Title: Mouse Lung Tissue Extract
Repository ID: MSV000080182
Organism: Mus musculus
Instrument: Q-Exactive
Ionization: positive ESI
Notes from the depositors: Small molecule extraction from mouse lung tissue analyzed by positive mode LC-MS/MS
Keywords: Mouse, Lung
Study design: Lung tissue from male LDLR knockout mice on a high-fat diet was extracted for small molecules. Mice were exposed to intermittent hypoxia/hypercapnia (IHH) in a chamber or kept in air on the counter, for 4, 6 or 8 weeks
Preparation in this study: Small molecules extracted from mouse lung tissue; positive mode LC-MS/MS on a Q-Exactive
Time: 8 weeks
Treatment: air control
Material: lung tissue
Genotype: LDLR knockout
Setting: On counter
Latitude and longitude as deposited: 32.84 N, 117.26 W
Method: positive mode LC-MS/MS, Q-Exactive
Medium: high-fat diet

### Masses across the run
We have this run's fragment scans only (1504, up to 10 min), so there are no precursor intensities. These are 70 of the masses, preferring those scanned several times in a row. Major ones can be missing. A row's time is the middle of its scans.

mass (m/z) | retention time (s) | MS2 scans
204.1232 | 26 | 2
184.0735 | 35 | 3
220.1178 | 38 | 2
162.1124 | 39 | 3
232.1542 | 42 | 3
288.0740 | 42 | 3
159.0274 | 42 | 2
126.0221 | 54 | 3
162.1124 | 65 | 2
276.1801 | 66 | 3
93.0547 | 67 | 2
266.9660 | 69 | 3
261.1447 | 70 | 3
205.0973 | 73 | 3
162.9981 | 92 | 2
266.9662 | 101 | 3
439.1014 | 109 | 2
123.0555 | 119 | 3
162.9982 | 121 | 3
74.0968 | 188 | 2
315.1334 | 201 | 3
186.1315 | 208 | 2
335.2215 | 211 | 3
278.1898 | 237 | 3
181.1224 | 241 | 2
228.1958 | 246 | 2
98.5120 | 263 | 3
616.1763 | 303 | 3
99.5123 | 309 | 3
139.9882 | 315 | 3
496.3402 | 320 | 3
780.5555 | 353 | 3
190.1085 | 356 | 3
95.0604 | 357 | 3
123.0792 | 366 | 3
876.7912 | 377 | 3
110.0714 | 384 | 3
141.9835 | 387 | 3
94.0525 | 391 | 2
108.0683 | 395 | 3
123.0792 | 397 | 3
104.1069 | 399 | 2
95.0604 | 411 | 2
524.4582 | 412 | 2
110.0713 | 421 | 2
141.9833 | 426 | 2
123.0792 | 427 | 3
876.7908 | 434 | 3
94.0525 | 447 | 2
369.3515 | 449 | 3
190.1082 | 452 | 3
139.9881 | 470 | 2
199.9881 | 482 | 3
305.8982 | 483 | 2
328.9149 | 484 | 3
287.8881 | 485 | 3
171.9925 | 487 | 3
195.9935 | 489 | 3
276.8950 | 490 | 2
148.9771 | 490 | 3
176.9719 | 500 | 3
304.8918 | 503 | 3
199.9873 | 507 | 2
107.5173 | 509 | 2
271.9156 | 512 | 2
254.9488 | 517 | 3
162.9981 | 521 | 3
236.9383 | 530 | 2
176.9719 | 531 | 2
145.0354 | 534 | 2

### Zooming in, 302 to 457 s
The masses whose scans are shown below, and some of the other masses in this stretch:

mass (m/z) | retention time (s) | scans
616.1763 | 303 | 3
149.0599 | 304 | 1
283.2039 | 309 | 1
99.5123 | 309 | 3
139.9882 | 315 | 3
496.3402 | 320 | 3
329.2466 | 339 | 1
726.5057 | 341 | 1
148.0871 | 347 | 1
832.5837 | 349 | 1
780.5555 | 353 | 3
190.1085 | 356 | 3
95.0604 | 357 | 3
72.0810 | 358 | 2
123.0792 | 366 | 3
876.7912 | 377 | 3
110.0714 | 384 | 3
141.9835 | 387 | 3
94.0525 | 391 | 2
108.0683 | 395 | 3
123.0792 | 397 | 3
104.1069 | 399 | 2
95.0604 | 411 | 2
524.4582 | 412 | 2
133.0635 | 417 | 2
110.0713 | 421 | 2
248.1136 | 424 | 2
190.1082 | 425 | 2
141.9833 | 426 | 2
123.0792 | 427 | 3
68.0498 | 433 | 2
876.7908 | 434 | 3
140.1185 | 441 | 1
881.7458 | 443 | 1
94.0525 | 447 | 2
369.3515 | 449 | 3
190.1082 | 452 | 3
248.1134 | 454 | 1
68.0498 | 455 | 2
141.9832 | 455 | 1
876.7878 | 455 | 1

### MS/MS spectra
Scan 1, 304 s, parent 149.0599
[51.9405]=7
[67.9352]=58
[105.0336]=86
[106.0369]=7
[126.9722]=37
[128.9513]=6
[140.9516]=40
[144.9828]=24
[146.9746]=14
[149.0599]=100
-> Ion formula probably C9H9O2+. May be an in-source fragment.

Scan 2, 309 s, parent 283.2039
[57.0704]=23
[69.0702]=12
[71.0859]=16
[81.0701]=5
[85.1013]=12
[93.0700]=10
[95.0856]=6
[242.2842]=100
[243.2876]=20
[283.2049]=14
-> Ion formula probably C20H27O+. Much of the strong signal is not assigned to this ion.

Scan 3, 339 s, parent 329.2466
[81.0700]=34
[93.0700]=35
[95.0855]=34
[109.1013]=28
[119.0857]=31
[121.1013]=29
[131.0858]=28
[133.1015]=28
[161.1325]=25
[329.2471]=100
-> FA 20:3, C20H34O2, [M+Na]+ (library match). Belongs to fatty acid.
Fragment ions:
329.2471 precursor
161.1325 C12H17+ (loss of C8H17NaO2)
133.1015 C10H13+ (loss of C10H21NaO2)
131.0858 C10H11+
121.1013 C9H13+
119.0857 C9H11+
109.1013 C8H13+
95.0855 C7H11+
93.0700 C7H9+
81.0700 C6H9+

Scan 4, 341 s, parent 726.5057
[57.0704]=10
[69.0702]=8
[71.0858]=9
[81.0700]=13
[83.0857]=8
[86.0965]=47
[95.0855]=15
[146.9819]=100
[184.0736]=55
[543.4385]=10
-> [M+Na]+ of PC 30:1, C38H74NO8P.
Fragment ions:
146.9819 C2H5NaO4P+
95.0855 C7H11+
86.0965 C5H12N+
83.0857 C6H11+
81.0700 C6H9+
71.0858 C5H11+
69.0702 C5H9+
57.0704 C4H9+

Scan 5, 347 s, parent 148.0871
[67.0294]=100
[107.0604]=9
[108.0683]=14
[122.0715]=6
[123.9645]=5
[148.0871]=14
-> Composition C8H10N3+; not identified further.
Fragment ions:
148.0871 precursor
122.0715 C6H8N3+ (loss of C2H2)
108.0683 C6H8N2+•
107.0604 C6H7N2+ (loss of C2H3N)
67.0294 C3H3N2+ (loss of C5H7N)

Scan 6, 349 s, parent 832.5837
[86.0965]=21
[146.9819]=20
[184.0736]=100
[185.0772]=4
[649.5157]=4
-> C48H83NO8P+; most likely C48H82NO8P as [M+H]+. No structure assigned. Likely class: Glycerophospholipids.
Fragment ions:
184.0736 C5H15NO4P+
86.0965 C5H12N+

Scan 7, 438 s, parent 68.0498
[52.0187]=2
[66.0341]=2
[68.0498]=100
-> C4H6N+; most likely C4H5N as [M+H]+. No structure assigned.

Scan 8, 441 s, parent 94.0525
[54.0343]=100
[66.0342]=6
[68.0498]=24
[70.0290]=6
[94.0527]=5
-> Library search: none. Formula: undetermined. Low-mass fragments fit 66.0342 C4H4N+, 54.0343 C3H4N+.

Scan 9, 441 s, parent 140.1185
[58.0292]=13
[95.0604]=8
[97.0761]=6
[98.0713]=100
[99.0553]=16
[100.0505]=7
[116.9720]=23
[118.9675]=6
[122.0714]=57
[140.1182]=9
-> C7H14N3+; most likely C7H13N3 as [M+H]+. No structure assigned.

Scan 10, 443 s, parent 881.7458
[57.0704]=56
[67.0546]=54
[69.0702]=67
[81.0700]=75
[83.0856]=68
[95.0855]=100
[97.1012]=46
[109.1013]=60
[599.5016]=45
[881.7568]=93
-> Ion formula probably C55H100NaO6+.

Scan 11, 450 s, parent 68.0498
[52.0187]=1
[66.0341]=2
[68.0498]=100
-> C4H6N+; most likely C4H5N as [M+H]+. No structure assigned.

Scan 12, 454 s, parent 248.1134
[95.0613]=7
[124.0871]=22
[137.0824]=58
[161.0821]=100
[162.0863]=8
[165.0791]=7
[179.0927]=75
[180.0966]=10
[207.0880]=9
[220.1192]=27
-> Ion formula probably C11H14N5O2+.
Fragment ions:
220.1192 C10H14N5O+ (loss of CO)
207.0880 C9H11N4O2+ (loss of C2H3N)
179.0927 C8H11N4O+ (loss of C3H3NO)
161.0821 C8H9N4+ (loss of C3H5NO2)
137.0824 C6H9N4+ (loss of C5H5NO2)
124.0871 C6H10N3+ (loss of C5H4N2O2)
95.0613 C5H7N2+ (loss of C6H7N3O2)

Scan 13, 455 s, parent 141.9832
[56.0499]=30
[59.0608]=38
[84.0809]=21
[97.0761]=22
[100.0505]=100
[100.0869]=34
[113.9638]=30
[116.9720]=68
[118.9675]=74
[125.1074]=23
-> Reads as inorganic or metal-containing ion. This scan alone may not settle the call.

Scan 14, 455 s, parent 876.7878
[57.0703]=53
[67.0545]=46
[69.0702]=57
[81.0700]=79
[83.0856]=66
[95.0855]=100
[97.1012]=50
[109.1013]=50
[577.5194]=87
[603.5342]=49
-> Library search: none. Formula: undetermined. Low-mass fragments fit 109.1013 C8H13+, 97.1012 C7H13+, 95.0855 C7H11+, 83.0856 C6H11+, 81.0700 C6H9+, 69.0702 C5H9+, 67.0545 C5H7+, 57.0703 C4H9+.

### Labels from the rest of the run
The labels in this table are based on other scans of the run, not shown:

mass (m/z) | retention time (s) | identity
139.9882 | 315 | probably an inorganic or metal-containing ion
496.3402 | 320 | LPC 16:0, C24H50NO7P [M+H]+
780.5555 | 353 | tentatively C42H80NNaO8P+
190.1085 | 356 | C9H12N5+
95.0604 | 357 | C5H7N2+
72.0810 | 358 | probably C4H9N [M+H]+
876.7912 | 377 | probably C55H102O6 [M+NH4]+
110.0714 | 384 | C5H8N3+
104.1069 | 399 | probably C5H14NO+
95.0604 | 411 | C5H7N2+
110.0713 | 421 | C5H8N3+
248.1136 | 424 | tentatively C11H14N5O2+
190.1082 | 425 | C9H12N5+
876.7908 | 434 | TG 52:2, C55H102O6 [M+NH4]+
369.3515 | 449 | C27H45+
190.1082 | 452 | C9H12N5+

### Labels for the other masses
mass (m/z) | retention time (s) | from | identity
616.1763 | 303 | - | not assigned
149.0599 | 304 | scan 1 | tentatively C9H9O2+
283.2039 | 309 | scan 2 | tentatively C20H27O+ (the spectrum may be mixed)
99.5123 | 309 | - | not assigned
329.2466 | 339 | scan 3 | putatively FA 20:3, C20H34O2 [M+Na]+
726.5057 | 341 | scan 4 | PC 30:1, C38H74NO8P [M+Na]+
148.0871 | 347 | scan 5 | C8H10N3+
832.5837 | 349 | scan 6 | probably C48H82NO8P [M+H]+
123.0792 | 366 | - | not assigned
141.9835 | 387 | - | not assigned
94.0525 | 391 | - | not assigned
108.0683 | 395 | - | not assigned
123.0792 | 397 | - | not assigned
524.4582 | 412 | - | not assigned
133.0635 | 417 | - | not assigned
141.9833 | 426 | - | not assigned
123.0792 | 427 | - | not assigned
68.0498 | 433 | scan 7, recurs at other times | probably C4H5N [M+H]+ (perhaps background, or a peak's tail)
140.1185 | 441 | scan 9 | probably C7H13N3 [M+H]+
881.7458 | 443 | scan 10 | perhaps an isotope peak of C55H100NaO6+
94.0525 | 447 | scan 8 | not assigned
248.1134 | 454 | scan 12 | tentatively C11H14N5O2+
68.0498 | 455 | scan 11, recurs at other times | probably C4H5N [M+H]+ (perhaps background, or a peak's tail)
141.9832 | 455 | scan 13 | probably an inorganic or metal-containing ion
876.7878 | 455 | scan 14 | not assigned